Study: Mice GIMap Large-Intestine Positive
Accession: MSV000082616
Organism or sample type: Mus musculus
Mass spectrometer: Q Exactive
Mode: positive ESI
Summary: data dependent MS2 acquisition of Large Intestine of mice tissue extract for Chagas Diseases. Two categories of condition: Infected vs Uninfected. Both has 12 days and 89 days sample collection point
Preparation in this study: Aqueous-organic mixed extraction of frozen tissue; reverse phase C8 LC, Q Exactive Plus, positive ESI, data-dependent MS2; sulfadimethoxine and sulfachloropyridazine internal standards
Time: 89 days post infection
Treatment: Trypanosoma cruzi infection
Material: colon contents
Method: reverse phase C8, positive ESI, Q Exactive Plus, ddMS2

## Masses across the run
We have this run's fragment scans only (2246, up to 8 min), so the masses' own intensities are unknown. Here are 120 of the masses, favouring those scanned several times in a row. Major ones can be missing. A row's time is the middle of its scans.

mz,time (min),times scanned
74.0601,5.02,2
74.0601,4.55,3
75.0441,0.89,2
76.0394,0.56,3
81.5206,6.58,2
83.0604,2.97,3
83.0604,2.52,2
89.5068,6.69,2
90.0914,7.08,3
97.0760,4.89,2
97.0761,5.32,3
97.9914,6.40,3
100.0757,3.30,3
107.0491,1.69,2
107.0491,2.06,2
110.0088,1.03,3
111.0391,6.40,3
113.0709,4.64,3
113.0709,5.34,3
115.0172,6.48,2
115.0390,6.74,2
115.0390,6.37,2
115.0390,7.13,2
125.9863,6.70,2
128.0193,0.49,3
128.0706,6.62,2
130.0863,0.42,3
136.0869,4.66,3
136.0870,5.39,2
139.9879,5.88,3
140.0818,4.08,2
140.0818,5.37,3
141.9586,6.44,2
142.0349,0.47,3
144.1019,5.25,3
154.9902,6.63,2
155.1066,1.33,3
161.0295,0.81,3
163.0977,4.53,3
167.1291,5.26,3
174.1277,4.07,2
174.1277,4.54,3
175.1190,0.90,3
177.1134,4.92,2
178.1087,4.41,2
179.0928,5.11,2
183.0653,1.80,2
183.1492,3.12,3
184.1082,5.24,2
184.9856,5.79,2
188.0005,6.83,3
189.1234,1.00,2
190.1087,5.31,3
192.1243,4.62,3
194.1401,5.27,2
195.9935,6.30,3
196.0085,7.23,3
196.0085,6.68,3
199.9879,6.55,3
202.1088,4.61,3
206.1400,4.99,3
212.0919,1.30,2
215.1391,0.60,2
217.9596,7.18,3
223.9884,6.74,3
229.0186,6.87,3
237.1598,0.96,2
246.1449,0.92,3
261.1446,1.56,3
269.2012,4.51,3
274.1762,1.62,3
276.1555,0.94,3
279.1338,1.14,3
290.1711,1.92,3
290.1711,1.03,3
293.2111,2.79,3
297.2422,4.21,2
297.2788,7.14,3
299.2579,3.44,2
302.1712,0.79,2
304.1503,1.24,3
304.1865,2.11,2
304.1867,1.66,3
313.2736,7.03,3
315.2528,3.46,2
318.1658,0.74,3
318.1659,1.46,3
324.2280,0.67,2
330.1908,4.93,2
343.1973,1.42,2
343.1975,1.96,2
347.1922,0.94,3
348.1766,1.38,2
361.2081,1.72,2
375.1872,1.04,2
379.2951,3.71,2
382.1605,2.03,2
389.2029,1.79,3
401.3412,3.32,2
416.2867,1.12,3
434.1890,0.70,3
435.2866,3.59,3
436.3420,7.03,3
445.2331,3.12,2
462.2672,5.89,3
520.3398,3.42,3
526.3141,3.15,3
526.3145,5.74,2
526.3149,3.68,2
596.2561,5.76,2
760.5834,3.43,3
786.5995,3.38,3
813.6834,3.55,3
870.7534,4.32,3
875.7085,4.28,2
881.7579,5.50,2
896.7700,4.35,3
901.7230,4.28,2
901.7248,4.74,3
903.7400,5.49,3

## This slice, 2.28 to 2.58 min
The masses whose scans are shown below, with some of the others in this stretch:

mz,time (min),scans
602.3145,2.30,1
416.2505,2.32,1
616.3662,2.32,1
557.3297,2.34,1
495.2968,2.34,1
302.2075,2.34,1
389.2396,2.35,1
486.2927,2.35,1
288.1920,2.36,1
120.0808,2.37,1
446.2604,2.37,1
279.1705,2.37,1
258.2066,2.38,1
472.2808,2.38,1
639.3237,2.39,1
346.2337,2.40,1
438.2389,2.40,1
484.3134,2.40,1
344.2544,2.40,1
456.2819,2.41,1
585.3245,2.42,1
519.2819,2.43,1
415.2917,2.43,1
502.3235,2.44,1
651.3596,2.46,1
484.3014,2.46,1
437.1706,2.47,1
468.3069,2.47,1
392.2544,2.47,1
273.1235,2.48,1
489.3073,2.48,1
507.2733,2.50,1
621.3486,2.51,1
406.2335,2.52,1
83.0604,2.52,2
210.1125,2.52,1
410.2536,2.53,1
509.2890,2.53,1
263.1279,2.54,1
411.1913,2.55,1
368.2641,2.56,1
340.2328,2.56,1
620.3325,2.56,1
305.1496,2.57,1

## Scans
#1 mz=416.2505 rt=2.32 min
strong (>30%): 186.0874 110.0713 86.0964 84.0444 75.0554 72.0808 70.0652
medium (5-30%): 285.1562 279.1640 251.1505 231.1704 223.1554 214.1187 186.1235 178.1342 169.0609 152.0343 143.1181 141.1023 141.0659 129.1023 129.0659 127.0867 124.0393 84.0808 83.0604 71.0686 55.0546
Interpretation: C18H34N5O6+; most likely C18H33N5O6 as [M+H]+. No structure assigned. Confidence 0.95.
Peaks: 285.1562: C12H21N4O4+; 251.1505: C12H19N4O2+; 231.1704: C11H23N2O3+; 223.1554: C11H19N4O+; 214.1187: C9H16N3O3+; 186.1235: C8H16N3O2+; 186.0874: C7H12N3O3+; 178.1342: C10H16N3+; 169.0609: C7H9N2O3+; 152.0343: C7H6NO3+; 143.1181: C7H15N2O+; 141.1023: C7H13N2O+; 141.0659: C6H9N2O2+; 129.1023: C6H13N2O+; 129.0659: C5H9N2O2+; 127.0867: C6H11N2O+; 124.0393: C6H6NO2+; 110.0713: C5H8N3+; 86.0964: C5H12N+; 84.0808: C5H10N+; 84.0444: C4H6NO+; 83.0604: C4H7N2+; 75.0554: C2H7N2O+; 72.0808: C4H10N+; 70.0652: C4H8N+; 55.0546: C4H7+

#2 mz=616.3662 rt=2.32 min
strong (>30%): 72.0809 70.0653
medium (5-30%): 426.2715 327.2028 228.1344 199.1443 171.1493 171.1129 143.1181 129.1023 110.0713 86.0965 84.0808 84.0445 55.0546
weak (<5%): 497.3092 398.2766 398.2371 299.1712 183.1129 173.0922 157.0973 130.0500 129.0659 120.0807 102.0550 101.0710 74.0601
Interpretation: C27H50N7O9+; most likely C27H49N7O9 as [M+H]+. No structure assigned. Confidence 0.96.
Structure candidates for C27H49N7O9 [M+H]+, most likely first: 11% CC(NC(=O)C(NC(=O)CNC(=O)C(C)NC(=O)C(NC(=O)C(N)C(C)C)C(C)C)C(C)C)C(=O)NC(C(=O)O)C(C)O (in silico); 89% other
Peaks: 426.2715: C20H36N5O5+; 398.2766: C19H36N5O4+; 327.2028: C15H27N4O4+; 228.1344: C10H18N3O3+; 199.1443: C10H19N2O2+; 183.1129: C9H15N2O2+; 171.1493: C9H19N2O+; 171.1129: C8H15N2O2+; 143.1181: C7H15N2O+; 129.1023: C6H13N2O+; 129.0659: C5H9N2O2+; 110.0713: C5H8N3+; 102.0550: C4H8NO2+; 86.0965: C5H12N+; 84.0808: C5H10N+; 84.0445: C4H6NO+; 72.0809: C4H10N+; 70.0653: C4H8N+; 55.0546: C4H7+

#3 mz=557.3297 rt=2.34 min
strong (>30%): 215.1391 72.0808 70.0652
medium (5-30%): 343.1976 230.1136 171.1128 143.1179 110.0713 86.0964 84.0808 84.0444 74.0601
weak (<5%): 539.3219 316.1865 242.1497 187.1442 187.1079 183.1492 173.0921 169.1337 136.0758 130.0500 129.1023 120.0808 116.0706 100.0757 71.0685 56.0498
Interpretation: C25H45N6O8+; most likely C25H44N6O8 as [M+H]+. No structure assigned. Confidence 0.98.
Peaks: 343.1976: C15H27N4O5+; 242.1497: C11H20N3O3+; 230.1136: C9H16N3O4+; 215.1391: C10H19N2O3+; 183.1492: C10H19N2O+; 171.1128: C8H15N2O2+; 143.1179: C7H15N2O+; 129.1023: C6H13N2O+; 110.0713: C5H8N3+; 86.0964: C5H12N+; 84.0808: C5H10N+; 84.0444: C4H6NO+; 74.0601: C3H8NO+; 72.0808: C4H10N+; 70.0652: C4H8N+

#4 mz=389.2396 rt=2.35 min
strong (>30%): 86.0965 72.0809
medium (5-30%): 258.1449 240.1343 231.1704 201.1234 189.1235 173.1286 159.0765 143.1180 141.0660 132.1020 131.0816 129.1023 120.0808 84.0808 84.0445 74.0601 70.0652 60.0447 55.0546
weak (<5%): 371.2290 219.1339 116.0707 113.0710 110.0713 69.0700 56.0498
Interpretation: C17H33N4O6+; most likely C17H32N4O6 as [M+H]+. No structure assigned. Confidence 0.98.
Peaks: 258.1449: C11H20N3O4+; 240.1343: C11H18N3O3+; 231.1704: C11H23N2O3+; 219.1339: C9H19N2O4+; 201.1234: C9H17N2O3+; 189.1235: C8H17N2O3+; 173.1286: C8H17N2O2+; 159.0765: C6H11N2O3+; 143.1180: C7H15N2O+; 141.0660: C6H9N2O2+; 132.1020: C6H14NO2+; 131.0816: C5H11N2O2+; 129.1023: C6H13N2O+; 120.0808: C8H10N+; 116.0707: C5H10NO2+; 113.0710: C5H9N2O+; 110.0713: C5H8N3+; 86.0965: C5H12N+; 84.0808: C5H10N+; 84.0445: C4H6NO+; 74.0601: C3H8NO+; 72.0809: C4H10N+; 70.0652: C4H8N+; 69.0700: C5H9+; 60.0447: C2H6NO+; 55.0546: C4H7+

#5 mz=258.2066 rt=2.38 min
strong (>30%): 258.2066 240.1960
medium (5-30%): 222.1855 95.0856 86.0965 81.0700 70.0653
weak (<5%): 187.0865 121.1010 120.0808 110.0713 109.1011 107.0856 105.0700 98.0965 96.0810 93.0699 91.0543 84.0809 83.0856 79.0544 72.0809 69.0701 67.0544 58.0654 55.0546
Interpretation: C14H28NO3+; most likely C14H27NO3 as [M+H]+. No structure assigned. Confidence 0.97.
Structure candidates for C14H27NO3 [M+H]+, most likely first: 46% CC1NC(CCCCCCCC(=O)O)CCC1O; 54% other
Peaks: 258.2066: precursor; 240.1960: C14H26NO2+ loss of H2O; 222.1855: C14H24NO+ loss of 2 H2O; 120.0808: C8H10N+; 95.0856: C7H11+; 86.0965: C5H12N+; 84.0809: C5H10N+; 81.0700: C6H9+; 72.0809: C4H10N+; 70.0653: C4H8N+; 69.0701: C5H9+; 67.0544: C5H7+; 58.0654: C3H8N+; 55.0546: C4H7+

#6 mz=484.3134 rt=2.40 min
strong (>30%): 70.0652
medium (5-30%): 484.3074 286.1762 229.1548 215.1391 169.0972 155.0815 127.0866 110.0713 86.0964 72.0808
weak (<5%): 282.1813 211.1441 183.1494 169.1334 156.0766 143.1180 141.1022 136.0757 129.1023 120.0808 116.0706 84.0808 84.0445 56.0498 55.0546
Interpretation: C23H42N5O6+; most likely C23H41N5O6 as [M+H]+. No structure assigned. Confidence 0.89. Class: Polypeptides.
Structure candidates for C23H41N5O6 [M+H]+, most likely first: 12% CCC(C)C(NC(=O)C(C)NC(=O)C1CCCN1)C(=O)NC(C(=O)NC(C)C(=O)O)C(C)CC (in silico); 3% CC(C)CC(N)C(=O)N1CCCC1C(=O)NC(C)C(=O)NC(CC(C)C)C(=O)NC(C)C(=O)O (in silico); 85% other
Peaks: 484.3074: precursor; 286.1762: C13H24N3O4+; 282.1813: C14H24N3O3+; 229.1548: C11H21N2O3+; 215.1391: C10H19N2O3+; 169.0972: C8H13N2O2+; 156.0766: C6H10N3O2+; 155.0815: C7H11N2O2+; 141.1022: C7H13N2O+; 127.0866: C6H11N2O+; 110.0713: C5H8N3+; 86.0964: C5H12N+; 84.0808: C5H10N+; 72.0808: C4H10N+; 70.0652: C4H8N+

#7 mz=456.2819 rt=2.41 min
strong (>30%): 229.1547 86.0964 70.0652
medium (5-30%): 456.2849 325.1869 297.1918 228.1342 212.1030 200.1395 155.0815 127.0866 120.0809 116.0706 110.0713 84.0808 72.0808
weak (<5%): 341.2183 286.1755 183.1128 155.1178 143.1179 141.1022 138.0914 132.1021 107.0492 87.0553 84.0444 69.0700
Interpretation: C21H38N5O6+; most likely C21H37N5O6 as [M+H]+. No structure assigned. Confidence 0.99. Class: Polypeptides.
Peaks: 456.2849: precursor; 341.2183: C16H29N4O4+; 325.1869: C15H25N4O4+; 297.1918: C14H25N4O3+; 229.1547: C11H21N2O3+; 228.1342: C10H18N3O3+; 212.1030: C9H14N3O3+; 200.1395: C9H18N3O2+; 155.1178: C8H15N2O+; 155.0815: C7H11N2O2+; 143.1179: C7H15N2O+; 141.1022: C7H13N2O+; 127.0866: C6H11N2O+; 120.0809: C8H10N+; 116.0706: C5H10NO2+; 110.0713: C5H8N3+; 107.0492: C7H7O+; 86.0964: C5H12N+; 84.0808: C5H10N+; 72.0808: C4H10N+; 70.0652: C4H8N+

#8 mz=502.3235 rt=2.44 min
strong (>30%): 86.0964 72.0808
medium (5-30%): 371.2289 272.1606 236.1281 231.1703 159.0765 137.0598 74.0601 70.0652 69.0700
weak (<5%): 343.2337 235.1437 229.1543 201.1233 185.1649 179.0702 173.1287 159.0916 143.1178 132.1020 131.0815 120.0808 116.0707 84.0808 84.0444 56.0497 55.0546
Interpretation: C23H44N5O7+; most likely C23H43N5O7 as [M+H]+. No structure assigned. Confidence 0.97.
Peaks: 371.2289: C17H31N4O5+; 343.2337: C16H31N4O4+; 272.1606: C12H22N3O4+; 236.1281: C13H18NO3+; 231.1703: C11H23N2O3+; 159.0765: C6H11N2O3+; 137.0598: C8H9O2+; 120.0808: C8H10N+; 86.0964: C5H12N+; 74.0601: C3H8NO+; 72.0808: C4H10N+; 70.0652: C4H8N+; 69.0700: C5H9+

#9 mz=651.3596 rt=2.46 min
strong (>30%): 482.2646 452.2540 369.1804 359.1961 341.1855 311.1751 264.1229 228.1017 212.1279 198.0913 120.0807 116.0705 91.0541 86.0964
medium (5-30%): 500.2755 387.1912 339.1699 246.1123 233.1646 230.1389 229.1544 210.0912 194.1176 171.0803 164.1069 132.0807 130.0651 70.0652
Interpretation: Ion formula probably C32H51N4O10+. Confidence 0.64.
Peaks: 500.2755: C27H38N3O6+; 387.1912: C21H27N2O5+; 369.1804: C21H25N2O4+; 359.1961: C20H27N2O4+; 341.1855: C20H25N2O3+; 339.1699: C20H23N2O3+; 311.1751: C19H23N2O2+; 264.1229: C14H18NO4+; 246.1123: C14H16NO3+; 233.1646: C14H21N2O+; 230.1389: C11H20NO4+; 229.1544: C11H21N2O3+; 228.1017: C14H14NO2+; 212.1279: C11H18NO3+; 210.0912: C14H12NO+; 198.0913: C13H12NO+; 194.1176: C11H16NO2+; 171.0803: C12H11O+; 164.1069: C10H14NO+; 132.0807: C9H10N+; 130.0651: C9H8N+; 120.0807: C8H10N+; 116.0705: C5H10NO2+; 91.0541: C7H7+; 86.0964: C5H12N+; 70.0652: C4H8N+

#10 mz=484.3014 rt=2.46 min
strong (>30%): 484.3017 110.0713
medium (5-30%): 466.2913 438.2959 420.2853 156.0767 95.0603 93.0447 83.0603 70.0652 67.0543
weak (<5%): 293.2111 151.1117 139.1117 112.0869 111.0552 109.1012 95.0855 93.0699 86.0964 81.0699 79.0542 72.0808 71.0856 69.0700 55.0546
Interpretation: C24H42N3O7+; most likely C24H41N3O7 as [M+H]+. No structure assigned. Confidence 0.77. Class: Carboxylic acids and derivatives. A better scan would help confirm this.
Peaks: 484.3017: precursor; 466.2913: C24H40N3O6+ loss of H2O; 438.2959: C23H40N3O5+ loss of CH2O2; 420.2853: C23H38N3O4+ loss of CH2O2 + H2O; 156.0767: C6H10N3O2+; 112.0869: C5H10N3+; 110.0713: C5H8N3+; 95.0603: C5H7N2+; 93.0447: C5H5N2+; 86.0964: C5H12N+; 83.0603: C4H7N2+; 70.0652: C4H8N+; 67.0543: C5H7+

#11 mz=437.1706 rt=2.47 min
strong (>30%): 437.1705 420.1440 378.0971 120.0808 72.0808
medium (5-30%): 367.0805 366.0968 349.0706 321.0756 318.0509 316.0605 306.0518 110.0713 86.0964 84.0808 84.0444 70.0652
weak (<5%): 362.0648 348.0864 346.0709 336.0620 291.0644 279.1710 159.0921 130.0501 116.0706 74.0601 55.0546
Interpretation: C24H25N2O6+; most likely C24H24N2O6 as [M+H]+. No structure assigned. Confidence 0.85.
Peaks: 437.1705: precursor; 420.1440: C24H22NO6+ loss of NH3; 378.0971: C21H16NO6+ loss of C3H9N; 366.0968: C20H16NO6+ loss of C4H9N; 349.0706: C20H13O6+ loss of C4H12N2; 348.0864: C20H14NO5+ loss of C4H11NO; 321.0756: C19H13O5+; 306.0518: C18H10O5+•; 291.0644: C18H11O4+; 120.0808: C8H10N+; 86.0964: C5H12N+; 84.0808: C5H10N+; 84.0444: C4H6NO+; 72.0808: C4H10N+; 70.0652: C4H8N+

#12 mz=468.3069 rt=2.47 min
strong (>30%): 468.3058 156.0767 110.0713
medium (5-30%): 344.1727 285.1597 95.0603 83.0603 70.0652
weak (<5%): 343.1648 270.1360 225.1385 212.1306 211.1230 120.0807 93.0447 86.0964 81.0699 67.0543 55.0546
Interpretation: Ion formula probably C24H42N3O6+. A better scan would help confirm this. Confidence 0.75.
Peaks: 468.3058: precursor; 156.0767: C6H10N3O2+; 110.0713: C5H8N3+; 95.0603: C5H7N2+; 93.0447: C5H5N2+; 83.0603: C4H7N2+; 70.0652: C4H8N+

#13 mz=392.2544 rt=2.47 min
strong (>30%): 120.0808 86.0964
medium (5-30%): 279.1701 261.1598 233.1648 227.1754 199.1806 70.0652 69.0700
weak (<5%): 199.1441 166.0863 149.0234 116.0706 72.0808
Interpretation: C21H34N3O4+; most likely C21H33N3O4 as [M+H]+. No structure assigned. Confidence 1.00. Class: Polypeptides.
Structure candidates for C21H33N3O4 [M+H]+, most likely first: 9% Ile-Phe-Ile, CCC(C)C(N)C(=O)NC(Cc1ccccc1)C(=O)NC(C(=O)O)C(C)CC; 7% Leu-Phe-Ile, CCC(C)C(NC(=O)C(Cc1ccccc1)NC(=O)C(N)CC(C)C)C(=O)O; 5% Leu-Phe-Leu, CC(C)CC(N)C(=O)NC(Cc1ccccc1)C(=O)NC(CC(C)C)C(=O)O; 3% Ile-Phe-Leu, CCC(C)C(N)C(=O)NC(Cc1ccccc1)C(=O)NC(CC(C)C)C(=O)O; 76% other
Peaks: 279.1701: C15H23N2O3+; 261.1598: C15H21N2O2+; 233.1648: C14H21N2O+; 227.1754: C12H23N2O2+; 199.1806: C11H23N2O+; 120.0808: C8H10N+; 86.0964: C5H12N+; 70.0652: C4H8N+; 69.0700: C5H9+

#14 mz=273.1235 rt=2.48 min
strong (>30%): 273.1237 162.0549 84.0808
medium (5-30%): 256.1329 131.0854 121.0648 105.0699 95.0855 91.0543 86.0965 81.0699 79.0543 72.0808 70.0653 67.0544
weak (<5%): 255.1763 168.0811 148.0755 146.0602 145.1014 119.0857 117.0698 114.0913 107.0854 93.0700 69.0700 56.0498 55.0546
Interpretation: Ion formula probably C15H17N2O3+. Confidence 0.64.
Structure candidates for C15H16N2O3 [M+H]+, most likely first: 6% N-(2-oxochromen-6-yl)piperidine-2-carboxamide, O=C(Nc1ccc2oc(=O)ccc2c1)C1CCCCN1; 4% 1-oxo-2-[(3S)-2-oxoazepan-3-yl]-3H-isoindole-4-carbaldehyde, O=Cc1cccc2c1CN(C1CCCCNC1=O)C2=O; 3% 4-methyl-2-[(3S)-2-oxoazepan-3-yl]isoindole-1,3-dione, Cc1cccc2c1C(=O)N(C1CCCCNC1=O)C2=O; 87% other
Peaks: 273.1237: precursor; 162.0549: C9H8NO2+; 146.0602: C9H8NO+; 145.1014: C11H13+; 131.0854: C10H11+; 121.0648: C8H9O+; 114.0913: C6H12NO+; 105.0699: C8H9+; 95.0855: C7H11+; 93.0700: C7H9+; 91.0543: C7H7+; 86.0965: C5H12N+; 84.0808: C5H10N+; 81.0699: C6H9+; 79.0543: C6H7+; 72.0808: C4H10N+; 70.0653: C4H8N+; 67.0544: C5H7+; 55.0546: C4H7+

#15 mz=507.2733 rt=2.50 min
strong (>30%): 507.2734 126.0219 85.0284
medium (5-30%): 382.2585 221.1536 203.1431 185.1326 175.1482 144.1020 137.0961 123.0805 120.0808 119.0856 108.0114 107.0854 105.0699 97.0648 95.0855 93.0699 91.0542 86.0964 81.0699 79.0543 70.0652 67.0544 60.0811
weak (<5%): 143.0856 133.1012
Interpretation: C23H43N2O8S+; most likely C23H42N2O8S as [M+H]+. No structure assigned. Confidence 0.76.
Structure candidates for C23H42N2O8S [M+H]+, most likely first: 11% C[N+](C)(C)CC(CC(=O)[O-])OC(=O)CCCCCCCC=CCCCC(=O)NCCS(=O)(=O)O (in silico); 89% other
Peaks: 507.2734: precursor; 382.2585: C21H36NO5+; 221.1536: C14H21O2+; 203.1431: C14H19O+; 185.1326: C14H17+; 175.1482: C13H19+; 144.1020: C7H14NO2+; 143.0856: C11H11+; 137.0961: C9H13O+; 133.1012: C10H13+; 126.0219: C2H8NO3S+; 123.0805: C8H11O+; 120.0808: C8H10N+; 119.0856: C9H11+; 108.0114: C2H6NO2S+; 107.0854: C8H11+; 105.0699: C8H9+; 97.0648: C6H9O+; 95.0855: C7H11+; 93.0699: C7H9+; 91.0542: C7H7+; 86.0964: C5H12N+; 85.0284: C4H5O2+; 81.0699: C6H9+; 79.0543: C6H7+; 70.0652: C4H8N+; 67.0544: C5H7+; 60.0811: C3H10N+

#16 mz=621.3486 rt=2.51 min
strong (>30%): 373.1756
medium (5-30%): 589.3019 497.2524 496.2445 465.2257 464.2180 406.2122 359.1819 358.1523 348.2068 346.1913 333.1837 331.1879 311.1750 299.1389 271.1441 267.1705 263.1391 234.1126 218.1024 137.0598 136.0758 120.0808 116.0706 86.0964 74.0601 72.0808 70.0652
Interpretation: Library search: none. No confident formula. Fragments with one fitting formula: 137.0598 C8H9O2+, 136.0758 C8H10NO+, 120.0808 C8H10N+, 116.0706 C5H10NO2+, 86.0964 C5H12N+, 74.0601 C3H8NO+, 72.0808 C4H10N+, 70.0652 C4H8N+.

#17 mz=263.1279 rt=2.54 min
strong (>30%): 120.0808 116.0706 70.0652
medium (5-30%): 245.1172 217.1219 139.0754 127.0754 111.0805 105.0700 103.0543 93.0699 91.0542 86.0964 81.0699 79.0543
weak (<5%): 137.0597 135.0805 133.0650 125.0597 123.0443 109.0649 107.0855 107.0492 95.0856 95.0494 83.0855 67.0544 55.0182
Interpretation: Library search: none. No confident formula. Fragments with one fitting formula: 139.0754 C8H11O2+, 127.0754 C7H11O2+, 120.0808 C8H10N+, 116.0706 C5H10NO2+, 111.0805 C7H11O+, 105.0700 C8H9+, 103.0543 C8H7+, 93.0699 C7H9+, 91.0542 C7H7+, 86.0964 C5H12N+, 81.0699 C6H9+, 79.0543 C6H7+, 70.0652 C4H8N+.

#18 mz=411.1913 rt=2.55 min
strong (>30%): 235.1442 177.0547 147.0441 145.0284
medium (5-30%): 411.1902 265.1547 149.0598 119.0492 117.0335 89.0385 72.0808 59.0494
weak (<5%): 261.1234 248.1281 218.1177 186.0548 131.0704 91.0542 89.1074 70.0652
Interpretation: Likely COc1cc(C=CC(=O)NCCCCNC(=O)C=Cc2ccc(O)cc2)ccc1O (C23H26N2O5, [M+H]+). Confidence 0.73. Class: Cinnamic acids and derivatives.
Structure candidates for C23H26N2O5 [M+H]+, most likely first: 73% COc1cc(C=CC(=O)NCCCCNC(=O)C=Cc2ccc(O)cc2)ccc1O; 4% Coumaroyl feruloylputrescine, COc1cc(C=CC(=O)N(CCCCN)C(=O)C=Cc2ccc(O)cc2)ccc1O; 23% other
Peaks: 411.1902: precursor; 265.1547: C14H21N2O3+; 235.1442: C13H19N2O2+ (*NCCCCNC(=O)C=Cc1ccc(O)cc1); 218.1177: C13H16NO2+ (*CCCCNC(=O)C=Cc1ccc(O)cc1); 177.0547: C10H9O3+ feruloyl acylium; 149.0598: C9H9O2+; 147.0441: C9H7O2+ coumaroyl acylium; 145.0284: C9H5O2+; 119.0492: C8H7O+ (*C=Cc1ccc(O)cc1); 117.0335: C8H5O+; 91.0542: C7H7+ benzyl/tropylium; 89.0385: C7H5+; 72.0808: C4H10N+; 59.0494: C3H7O+

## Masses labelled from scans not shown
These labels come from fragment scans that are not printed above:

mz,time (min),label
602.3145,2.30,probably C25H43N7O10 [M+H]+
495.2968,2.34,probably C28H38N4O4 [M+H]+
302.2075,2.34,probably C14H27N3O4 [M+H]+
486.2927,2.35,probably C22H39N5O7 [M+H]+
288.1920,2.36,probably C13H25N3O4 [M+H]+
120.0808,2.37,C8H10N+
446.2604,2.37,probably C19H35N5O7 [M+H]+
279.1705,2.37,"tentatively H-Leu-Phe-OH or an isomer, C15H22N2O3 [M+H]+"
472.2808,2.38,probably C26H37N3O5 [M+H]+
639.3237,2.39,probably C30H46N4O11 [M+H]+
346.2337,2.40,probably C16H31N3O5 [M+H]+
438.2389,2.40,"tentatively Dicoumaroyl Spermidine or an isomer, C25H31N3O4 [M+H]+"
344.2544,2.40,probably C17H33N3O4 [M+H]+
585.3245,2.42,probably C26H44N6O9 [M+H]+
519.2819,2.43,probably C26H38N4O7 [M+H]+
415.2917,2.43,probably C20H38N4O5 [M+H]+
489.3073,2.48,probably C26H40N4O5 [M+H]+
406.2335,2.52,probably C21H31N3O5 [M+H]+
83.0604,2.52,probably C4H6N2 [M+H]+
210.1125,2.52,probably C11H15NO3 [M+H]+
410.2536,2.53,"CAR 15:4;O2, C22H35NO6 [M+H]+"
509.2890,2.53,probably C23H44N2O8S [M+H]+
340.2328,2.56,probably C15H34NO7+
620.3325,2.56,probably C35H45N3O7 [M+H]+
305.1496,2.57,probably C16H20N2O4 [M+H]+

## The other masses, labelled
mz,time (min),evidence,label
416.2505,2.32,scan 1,probably C18H33N5O6 [M+H]+
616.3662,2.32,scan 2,probably C27H49N7O9 [M+H]+
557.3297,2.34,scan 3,probably C25H44N6O8 [M+H]+
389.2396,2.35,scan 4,probably C17H32N4O6 [M+H]+
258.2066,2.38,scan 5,probably C14H27NO3 [M+H]+
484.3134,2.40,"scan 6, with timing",probably [M+H-H2O]+ of the molecule that gives 502.3235 (C23H43N5O7)
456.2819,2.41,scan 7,probably C21H37N5O6 [M+H]+
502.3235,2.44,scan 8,probably C23H43N5O7 [M+H]+
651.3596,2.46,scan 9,tentatively C32H51N4O10+
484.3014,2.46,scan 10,probably C24H41N3O7 [M+H]+
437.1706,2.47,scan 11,probably C24H24N2O6 [M+H]+
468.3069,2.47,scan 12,tentatively C24H42N3O6+
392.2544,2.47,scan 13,probably C21H33N3O4 [M+H]+
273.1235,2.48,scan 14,tentatively C15H17N2O3+
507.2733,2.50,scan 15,probably C23H42N2O8S [M+H]+
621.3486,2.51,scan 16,no label
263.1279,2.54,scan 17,no label
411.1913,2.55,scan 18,"likely COc1cc(C=CC(=O)NCCCCNC(=O)C=Cc2ccc(O)cc2)ccc1O, C23H26N2O5 [M+H]+"
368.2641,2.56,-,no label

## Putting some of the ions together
- At 2.44 min, 2 masses probably come from one molecule, C23H43N5O7: 502.3235 [M+H]+ and 484.3134 [M+H-H2O]+.